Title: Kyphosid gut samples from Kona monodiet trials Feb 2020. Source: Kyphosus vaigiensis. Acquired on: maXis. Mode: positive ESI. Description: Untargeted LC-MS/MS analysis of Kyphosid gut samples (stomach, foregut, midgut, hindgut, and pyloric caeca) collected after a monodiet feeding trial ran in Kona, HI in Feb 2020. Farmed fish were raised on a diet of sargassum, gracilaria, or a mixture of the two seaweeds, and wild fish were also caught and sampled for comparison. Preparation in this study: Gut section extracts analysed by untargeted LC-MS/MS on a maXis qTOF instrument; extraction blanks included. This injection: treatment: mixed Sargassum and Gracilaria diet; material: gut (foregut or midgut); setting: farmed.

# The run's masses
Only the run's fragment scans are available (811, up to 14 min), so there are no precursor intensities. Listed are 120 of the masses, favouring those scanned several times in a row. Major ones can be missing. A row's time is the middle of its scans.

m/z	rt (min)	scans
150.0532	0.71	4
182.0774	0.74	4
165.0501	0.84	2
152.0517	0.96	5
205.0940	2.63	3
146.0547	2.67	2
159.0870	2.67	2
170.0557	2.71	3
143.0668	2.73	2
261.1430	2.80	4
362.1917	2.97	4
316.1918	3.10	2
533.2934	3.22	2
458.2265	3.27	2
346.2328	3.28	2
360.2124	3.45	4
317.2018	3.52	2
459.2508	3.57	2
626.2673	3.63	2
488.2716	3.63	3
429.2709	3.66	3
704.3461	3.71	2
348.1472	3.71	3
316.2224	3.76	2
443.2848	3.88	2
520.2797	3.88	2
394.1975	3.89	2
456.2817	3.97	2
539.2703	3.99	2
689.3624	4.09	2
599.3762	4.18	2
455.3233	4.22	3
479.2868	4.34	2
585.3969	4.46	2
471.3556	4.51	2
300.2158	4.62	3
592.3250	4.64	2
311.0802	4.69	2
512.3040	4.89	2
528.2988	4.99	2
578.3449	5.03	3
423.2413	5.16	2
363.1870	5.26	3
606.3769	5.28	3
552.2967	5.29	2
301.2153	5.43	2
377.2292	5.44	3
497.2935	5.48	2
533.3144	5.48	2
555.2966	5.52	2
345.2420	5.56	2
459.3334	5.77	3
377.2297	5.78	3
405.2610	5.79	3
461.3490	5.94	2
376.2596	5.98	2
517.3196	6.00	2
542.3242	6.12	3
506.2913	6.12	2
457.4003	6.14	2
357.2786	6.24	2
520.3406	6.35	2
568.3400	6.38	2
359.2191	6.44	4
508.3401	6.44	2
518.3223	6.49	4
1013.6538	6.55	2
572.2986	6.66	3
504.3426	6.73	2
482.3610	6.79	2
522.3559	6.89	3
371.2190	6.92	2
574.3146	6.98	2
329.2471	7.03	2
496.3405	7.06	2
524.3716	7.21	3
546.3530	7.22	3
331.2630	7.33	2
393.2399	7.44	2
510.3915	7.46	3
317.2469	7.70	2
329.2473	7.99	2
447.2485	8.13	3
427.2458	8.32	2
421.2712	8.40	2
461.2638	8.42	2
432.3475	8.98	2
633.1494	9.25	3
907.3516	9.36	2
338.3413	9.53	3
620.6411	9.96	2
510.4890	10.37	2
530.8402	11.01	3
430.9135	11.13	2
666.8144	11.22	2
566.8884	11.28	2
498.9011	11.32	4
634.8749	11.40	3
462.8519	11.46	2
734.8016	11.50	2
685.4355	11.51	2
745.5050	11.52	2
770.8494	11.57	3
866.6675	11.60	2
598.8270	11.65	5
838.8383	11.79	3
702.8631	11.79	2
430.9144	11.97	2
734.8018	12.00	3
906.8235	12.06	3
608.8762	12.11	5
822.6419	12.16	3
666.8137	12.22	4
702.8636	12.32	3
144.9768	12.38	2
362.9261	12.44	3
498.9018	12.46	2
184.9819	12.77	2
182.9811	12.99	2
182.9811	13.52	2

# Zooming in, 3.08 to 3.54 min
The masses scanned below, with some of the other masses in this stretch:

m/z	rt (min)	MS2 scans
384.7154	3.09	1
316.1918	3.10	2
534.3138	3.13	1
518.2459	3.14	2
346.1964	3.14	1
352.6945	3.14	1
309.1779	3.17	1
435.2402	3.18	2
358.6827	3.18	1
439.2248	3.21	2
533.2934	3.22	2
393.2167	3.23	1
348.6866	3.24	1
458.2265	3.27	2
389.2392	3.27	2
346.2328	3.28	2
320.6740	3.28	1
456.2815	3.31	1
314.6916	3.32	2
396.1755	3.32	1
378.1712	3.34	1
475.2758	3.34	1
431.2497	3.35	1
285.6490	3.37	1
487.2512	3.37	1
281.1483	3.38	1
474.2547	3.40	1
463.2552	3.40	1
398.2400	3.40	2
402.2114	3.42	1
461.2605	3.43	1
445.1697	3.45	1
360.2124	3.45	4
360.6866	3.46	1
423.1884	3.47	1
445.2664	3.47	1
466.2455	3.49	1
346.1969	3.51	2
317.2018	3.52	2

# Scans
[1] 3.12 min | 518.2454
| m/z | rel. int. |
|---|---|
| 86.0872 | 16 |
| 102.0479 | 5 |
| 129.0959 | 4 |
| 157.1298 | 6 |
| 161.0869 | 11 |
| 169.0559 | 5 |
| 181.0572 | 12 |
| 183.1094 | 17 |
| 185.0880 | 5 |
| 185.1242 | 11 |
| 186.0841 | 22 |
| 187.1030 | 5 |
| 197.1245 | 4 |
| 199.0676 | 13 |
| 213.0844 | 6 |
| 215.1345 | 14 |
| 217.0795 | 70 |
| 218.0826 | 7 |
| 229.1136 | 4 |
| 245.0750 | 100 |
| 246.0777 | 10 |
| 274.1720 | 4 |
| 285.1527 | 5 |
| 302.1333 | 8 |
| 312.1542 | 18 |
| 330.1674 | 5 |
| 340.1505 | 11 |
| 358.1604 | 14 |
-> C21H36N5O10+; most likely C21H35N5O10 as [M+H]+. No structure assigned.
Possible structures for C21H35N5O10 [M+H]+ (probability):
- CC(C)CC(NC(=O)C(CCC(=O)O)NC(=O)C(N)CC(=O)O)C(=O)NC(C)C(=O)NC(C)C(=O)O (in silico), p=0.07
- CCC(C)C(NC(=O)C(CCC(=O)O)NC(=O)C(N)CC(=O)O)C(=O)NC(C)C(=O)NC(C)C(=O)O (in silico), p=0.03
- something else, p=0.90
Peaks:
- 183.1094 C4H15N4O4+
- 197.1245 C5H17N4O4+
- 217.0795 C6H11N5O4+•
- 229.1136 C5H17N4O6+
- 302.1333 C12H20N3O6+
- 312.1542 C14H22N3O5+
- 340.1505 C15H22N3O6+
- 358.1604 C15H24N3O7+

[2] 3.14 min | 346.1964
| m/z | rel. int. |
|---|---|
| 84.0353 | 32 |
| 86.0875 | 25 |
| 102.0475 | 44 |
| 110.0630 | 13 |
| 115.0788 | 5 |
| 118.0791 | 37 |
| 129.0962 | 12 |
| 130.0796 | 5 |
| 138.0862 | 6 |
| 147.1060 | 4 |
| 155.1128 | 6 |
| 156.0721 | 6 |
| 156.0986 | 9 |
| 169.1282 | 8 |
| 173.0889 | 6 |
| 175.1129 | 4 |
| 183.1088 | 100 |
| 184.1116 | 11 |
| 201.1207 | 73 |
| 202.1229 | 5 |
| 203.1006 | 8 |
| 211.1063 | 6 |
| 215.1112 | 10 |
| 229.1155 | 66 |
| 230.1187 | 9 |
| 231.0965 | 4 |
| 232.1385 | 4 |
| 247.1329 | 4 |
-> Ion formula probably C15H28N3O6+. A better scan would help confirm this. Some main peaks are unassigned, so the spectrum may be mixed.

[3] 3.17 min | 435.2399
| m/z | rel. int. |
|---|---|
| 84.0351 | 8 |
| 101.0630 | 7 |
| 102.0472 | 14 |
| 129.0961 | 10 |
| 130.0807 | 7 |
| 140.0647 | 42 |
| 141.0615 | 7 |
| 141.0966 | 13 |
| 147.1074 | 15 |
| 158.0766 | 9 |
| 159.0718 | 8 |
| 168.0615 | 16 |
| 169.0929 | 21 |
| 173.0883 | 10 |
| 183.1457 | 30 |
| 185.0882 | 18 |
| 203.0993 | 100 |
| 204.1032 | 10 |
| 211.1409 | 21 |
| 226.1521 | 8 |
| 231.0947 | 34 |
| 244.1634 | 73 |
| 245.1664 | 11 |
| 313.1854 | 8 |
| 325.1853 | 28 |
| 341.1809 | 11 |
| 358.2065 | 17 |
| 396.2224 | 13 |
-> Probably not a sample metabolite as such: magnesium adduct ion, MgC15H38N3O8Na+.

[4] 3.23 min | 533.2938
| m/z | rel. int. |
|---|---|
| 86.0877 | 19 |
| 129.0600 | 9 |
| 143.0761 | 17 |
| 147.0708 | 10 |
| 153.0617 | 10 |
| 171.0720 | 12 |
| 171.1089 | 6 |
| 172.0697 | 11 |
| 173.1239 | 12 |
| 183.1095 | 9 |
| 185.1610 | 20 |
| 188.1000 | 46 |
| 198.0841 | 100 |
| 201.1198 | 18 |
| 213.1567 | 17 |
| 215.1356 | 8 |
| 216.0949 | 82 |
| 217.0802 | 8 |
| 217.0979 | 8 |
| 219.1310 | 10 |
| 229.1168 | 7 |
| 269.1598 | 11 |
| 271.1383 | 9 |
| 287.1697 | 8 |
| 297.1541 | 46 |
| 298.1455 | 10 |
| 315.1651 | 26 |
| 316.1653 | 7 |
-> C22H41N6O9+; most likely C22H40N6O9 as [M+H]+. No structure assigned.
Peaks:
- 183.1095 C4H15N4O4+
- 271.1383 C10H23O8+

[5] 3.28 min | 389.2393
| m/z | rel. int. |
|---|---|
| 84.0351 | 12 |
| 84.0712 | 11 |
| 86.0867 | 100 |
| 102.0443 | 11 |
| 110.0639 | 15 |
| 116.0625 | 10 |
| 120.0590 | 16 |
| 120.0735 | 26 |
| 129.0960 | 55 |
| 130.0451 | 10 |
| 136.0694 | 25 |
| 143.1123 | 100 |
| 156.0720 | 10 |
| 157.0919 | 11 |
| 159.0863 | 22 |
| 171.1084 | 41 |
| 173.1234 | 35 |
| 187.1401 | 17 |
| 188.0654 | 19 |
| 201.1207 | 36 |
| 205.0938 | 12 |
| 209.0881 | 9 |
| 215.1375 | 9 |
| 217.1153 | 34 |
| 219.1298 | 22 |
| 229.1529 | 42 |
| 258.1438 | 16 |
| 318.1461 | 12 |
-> Ion formula probably C17H33N4O6+. A better scan would help confirm this. Some main peaks are unassigned, so the spectrum may be mixed.

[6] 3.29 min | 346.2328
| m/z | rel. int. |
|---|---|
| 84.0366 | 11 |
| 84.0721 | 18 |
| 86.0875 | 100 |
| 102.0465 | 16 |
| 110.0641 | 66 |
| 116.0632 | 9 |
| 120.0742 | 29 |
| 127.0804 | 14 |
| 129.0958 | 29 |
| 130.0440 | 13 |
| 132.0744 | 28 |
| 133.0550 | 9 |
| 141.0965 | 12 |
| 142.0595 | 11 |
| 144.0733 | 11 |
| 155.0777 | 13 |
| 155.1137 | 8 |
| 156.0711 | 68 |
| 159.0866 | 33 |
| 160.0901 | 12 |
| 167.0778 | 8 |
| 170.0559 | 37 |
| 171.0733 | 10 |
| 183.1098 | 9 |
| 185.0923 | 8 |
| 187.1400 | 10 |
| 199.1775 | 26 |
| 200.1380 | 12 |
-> Ion formula probably C16H32N3O5+. A better scan would help confirm this. Some main peaks are unassigned, so the spectrum may be mixed.

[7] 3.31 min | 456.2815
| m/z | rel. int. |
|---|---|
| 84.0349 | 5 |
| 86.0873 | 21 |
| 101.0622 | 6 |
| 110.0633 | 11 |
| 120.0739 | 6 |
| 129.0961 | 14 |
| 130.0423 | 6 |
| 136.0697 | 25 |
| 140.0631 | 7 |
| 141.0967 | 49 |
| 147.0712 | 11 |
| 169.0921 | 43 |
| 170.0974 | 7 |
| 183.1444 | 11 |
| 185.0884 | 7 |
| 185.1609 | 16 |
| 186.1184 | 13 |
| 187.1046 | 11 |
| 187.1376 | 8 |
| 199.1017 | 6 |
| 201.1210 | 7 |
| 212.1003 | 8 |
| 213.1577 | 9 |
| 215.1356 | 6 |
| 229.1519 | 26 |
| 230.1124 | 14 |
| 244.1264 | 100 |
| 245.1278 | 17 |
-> Ion formula probably C21H38N5O6+. A better scan would help confirm this.

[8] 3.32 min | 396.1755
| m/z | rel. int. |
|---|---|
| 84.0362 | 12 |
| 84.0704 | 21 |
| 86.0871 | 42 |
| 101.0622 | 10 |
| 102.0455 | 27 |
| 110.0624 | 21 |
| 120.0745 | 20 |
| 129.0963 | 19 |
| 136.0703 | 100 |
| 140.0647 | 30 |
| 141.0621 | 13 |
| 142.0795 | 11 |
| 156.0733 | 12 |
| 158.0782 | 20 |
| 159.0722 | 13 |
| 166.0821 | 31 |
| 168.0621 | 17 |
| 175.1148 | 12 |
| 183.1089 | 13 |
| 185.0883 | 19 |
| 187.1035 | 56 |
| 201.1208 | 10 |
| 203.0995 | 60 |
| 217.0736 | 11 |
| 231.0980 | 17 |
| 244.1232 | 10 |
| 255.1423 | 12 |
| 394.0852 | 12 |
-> Ion formula probably C18H26N3O7+. A better scan would help confirm this. Some main peaks are unassigned, so the spectrum may be mixed.

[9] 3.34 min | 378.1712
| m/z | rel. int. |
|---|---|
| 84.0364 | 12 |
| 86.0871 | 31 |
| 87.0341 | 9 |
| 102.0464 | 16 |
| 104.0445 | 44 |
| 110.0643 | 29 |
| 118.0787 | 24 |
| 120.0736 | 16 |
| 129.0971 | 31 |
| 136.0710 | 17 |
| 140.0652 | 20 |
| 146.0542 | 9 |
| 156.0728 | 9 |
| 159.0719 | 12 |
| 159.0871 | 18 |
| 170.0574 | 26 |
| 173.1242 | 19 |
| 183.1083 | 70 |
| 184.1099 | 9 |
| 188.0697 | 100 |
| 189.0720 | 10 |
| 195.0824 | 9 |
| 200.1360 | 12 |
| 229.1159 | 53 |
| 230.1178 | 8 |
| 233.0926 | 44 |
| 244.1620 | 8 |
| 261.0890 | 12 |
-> C15H28N3O6S+; most likely C15H27N3O6S as [M+H]+. No structure assigned. A better scan would help confirm this.
Possible structures for C15H27N3O6S [M+H]+ (probability):
- Val-Glu-Met, CSCCC(NC(=O)C(CCC(=O)O)NC(=O)C(N)C(C)C)C(=O)O, p=0.32
- something else, p=0.68
Peaks:
- 102.0464 C8H6+•
- 118.0787 C9H10+•
- 136.0710 C3H10N3O3+
- 170.0574 C8H10O4+•
- 188.0697 C11H10NO2+
- 233.0926 C12H13N2O3+
- 261.0890 C10H17N2O4S+

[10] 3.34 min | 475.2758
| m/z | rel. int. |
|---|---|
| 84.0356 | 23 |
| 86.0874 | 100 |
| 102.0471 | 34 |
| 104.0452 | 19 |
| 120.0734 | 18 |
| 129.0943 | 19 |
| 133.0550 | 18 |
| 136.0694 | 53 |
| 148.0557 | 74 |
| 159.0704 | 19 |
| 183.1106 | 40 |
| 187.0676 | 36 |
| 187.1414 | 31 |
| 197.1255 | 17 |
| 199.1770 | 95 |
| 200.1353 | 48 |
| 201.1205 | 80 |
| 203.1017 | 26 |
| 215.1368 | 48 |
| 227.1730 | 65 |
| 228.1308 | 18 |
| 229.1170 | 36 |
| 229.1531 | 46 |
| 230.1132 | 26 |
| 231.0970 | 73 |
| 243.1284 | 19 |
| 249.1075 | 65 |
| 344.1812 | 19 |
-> Ion formula probably C21H39N4O8+. A better scan would help confirm this. Some main peaks are unassigned, so the spectrum may be mixed.

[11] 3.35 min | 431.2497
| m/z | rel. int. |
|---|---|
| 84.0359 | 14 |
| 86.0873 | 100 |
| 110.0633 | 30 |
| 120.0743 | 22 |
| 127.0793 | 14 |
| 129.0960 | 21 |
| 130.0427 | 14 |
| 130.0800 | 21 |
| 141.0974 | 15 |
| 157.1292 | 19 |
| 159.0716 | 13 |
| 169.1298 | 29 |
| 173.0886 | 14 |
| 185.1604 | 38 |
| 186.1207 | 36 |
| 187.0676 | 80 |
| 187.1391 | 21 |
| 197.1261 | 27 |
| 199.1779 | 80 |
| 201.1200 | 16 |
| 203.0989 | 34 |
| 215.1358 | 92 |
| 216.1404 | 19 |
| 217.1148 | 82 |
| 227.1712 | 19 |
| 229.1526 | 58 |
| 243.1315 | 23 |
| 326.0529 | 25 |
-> Ion formula probably C19H35N4O7+. A better scan would help confirm this. Some main peaks are unassigned, so the spectrum may be mixed.

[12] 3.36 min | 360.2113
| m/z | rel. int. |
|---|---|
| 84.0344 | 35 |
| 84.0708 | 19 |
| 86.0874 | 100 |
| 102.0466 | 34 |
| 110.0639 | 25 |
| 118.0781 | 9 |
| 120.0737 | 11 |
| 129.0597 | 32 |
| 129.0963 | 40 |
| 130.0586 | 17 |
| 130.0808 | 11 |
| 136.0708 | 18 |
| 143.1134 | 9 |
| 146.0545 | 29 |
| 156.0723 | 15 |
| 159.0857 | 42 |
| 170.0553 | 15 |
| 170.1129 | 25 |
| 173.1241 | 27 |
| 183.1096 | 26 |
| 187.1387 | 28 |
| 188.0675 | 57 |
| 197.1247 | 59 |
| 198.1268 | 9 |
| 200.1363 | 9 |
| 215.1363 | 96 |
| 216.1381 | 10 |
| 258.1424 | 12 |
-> Ion formula probably C16H30N3O6+. A better scan would help confirm this. Some main peaks are unassigned, so the spectrum may be mixed.

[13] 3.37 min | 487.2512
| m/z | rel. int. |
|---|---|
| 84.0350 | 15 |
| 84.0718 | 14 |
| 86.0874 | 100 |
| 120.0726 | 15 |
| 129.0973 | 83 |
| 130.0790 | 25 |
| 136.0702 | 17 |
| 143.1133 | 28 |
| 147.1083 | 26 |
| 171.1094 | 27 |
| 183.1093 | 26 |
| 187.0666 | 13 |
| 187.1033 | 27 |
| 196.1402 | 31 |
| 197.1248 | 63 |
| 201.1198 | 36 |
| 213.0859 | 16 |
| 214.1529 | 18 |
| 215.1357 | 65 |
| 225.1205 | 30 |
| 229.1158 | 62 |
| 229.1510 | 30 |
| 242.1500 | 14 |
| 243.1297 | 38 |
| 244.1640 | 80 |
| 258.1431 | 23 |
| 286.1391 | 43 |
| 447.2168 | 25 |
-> No confident match or formula.

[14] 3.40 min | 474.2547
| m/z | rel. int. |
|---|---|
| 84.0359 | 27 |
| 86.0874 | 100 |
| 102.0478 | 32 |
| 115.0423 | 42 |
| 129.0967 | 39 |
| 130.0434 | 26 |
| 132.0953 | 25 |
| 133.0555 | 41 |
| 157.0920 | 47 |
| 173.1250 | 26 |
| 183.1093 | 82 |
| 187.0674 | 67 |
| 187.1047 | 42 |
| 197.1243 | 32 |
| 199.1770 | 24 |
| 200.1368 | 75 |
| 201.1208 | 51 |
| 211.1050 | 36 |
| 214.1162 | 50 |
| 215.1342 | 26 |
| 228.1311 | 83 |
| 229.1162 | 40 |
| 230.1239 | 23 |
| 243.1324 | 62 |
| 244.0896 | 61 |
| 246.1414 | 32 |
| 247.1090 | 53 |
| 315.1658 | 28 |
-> Ion formula probably C20H36N5O8+. A better scan would help confirm this.

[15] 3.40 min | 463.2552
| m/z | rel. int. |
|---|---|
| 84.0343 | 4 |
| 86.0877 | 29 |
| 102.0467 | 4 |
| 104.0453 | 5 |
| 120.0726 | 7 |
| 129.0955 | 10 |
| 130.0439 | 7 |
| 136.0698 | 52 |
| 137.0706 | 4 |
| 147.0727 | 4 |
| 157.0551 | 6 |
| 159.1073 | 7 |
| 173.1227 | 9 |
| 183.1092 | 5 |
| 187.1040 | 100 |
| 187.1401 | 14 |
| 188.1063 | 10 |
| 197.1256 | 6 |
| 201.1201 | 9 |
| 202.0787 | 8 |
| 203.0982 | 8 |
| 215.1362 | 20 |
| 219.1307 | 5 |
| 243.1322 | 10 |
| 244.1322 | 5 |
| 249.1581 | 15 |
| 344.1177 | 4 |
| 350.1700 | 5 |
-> Ion formula C23H35N4O6+; adduct and structure open. A better scan would help confirm this.

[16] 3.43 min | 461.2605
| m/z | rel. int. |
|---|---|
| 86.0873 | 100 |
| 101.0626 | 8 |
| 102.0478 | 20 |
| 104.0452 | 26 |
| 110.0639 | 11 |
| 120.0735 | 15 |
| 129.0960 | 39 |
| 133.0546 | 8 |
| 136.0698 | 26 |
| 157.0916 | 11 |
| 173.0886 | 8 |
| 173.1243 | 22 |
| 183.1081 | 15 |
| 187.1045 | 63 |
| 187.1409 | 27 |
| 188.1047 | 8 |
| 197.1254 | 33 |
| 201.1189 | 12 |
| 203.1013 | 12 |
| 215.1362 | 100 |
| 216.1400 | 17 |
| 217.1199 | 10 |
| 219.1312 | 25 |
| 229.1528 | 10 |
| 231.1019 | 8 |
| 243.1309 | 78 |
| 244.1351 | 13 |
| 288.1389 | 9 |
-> Ion formula probably C20H37N4O8+. A better scan would help confirm this. Some main peaks are unassigned, so the spectrum may be mixed.

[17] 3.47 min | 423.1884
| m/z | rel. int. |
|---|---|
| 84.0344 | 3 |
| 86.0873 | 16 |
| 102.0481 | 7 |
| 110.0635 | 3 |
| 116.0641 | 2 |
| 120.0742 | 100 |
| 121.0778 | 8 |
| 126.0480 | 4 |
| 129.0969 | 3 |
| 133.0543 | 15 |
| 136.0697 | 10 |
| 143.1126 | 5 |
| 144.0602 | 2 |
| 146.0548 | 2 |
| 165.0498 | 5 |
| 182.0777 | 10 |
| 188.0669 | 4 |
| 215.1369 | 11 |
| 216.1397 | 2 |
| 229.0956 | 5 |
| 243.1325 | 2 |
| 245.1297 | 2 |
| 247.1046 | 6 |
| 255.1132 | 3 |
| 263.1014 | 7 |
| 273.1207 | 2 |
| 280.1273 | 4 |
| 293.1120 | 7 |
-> Ion formula probably C19H27N4O7+. This ion alone may not settle the call. Some main peaks are unassigned, so the spectrum may be mixed.

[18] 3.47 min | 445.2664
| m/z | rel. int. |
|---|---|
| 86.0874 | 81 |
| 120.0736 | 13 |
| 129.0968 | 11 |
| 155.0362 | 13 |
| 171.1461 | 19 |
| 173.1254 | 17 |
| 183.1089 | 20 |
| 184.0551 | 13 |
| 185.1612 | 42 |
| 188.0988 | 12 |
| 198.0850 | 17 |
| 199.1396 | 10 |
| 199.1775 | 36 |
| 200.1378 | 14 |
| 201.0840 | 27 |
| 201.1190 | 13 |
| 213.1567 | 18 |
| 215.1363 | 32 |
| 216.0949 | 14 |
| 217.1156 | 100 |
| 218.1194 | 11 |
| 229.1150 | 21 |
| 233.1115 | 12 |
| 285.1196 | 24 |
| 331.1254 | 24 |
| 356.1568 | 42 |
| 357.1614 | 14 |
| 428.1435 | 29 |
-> Ion formula probably C20H37N4O7+. A better scan would help confirm this. Some main peaks are unassigned, so the spectrum may be mixed.

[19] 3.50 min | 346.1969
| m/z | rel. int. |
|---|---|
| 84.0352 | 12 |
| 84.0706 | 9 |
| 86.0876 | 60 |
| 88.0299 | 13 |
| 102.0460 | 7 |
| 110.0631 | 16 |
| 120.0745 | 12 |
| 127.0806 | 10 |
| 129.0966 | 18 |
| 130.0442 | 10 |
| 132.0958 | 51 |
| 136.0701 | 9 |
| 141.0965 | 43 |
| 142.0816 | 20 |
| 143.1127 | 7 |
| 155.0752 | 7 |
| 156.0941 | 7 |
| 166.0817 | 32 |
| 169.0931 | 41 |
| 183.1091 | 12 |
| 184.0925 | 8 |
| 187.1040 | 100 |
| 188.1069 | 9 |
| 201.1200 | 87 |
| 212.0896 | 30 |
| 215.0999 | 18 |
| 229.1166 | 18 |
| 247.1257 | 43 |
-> Ion formula C15H28N3O6+; adduct and structure open. A better scan would help confirm this. Some main peaks are unassigned, so the spectrum may be mixed.

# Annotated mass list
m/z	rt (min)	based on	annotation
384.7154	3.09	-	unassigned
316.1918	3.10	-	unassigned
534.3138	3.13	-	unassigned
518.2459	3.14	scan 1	probably C21H35N5O10 [M+H]+
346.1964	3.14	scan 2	tentatively C15H28N3O6+ (the spectrum may be mixed)
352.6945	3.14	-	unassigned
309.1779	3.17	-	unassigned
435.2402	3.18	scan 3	probably a magnesium adduct ion
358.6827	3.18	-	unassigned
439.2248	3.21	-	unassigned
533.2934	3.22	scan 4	probably C22H40N6O9 [M+H]+
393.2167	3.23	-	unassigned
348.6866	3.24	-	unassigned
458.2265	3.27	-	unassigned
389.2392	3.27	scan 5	tentatively C17H33N4O6+ (the spectrum may be mixed)
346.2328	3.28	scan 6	tentatively C16H32N3O5+ (the spectrum may be mixed)
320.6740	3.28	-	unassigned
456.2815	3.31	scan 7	tentatively C21H38N5O6+
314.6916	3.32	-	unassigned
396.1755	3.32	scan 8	tentatively C18H26N3O7+ (the spectrum may be mixed)
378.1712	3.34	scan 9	probably C15H27N3O6S [M+H]+
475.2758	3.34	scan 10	tentatively C21H39N4O8+ (the spectrum may be mixed)
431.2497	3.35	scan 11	tentatively C19H35N4O7+ (the spectrum may be mixed)
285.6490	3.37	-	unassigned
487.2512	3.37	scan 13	unassigned
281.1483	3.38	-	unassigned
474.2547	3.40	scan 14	tentatively C20H36N5O8+
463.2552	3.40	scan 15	probably C23H35N4O6+
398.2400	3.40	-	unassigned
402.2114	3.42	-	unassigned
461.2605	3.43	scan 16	tentatively C20H37N4O8+ (the spectrum may be mixed)
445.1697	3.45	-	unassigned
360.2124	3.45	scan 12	tentatively C16H30N3O6+ (the spectrum may be mixed)
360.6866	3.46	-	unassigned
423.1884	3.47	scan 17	tentatively C19H27N4O7+ (the spectrum may be mixed)
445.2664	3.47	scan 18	tentatively C20H37N4O7+ (the spectrum may be mixed)
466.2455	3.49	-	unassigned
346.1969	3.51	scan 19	probably C15H28N3O6+ (the spectrum may be mixed)
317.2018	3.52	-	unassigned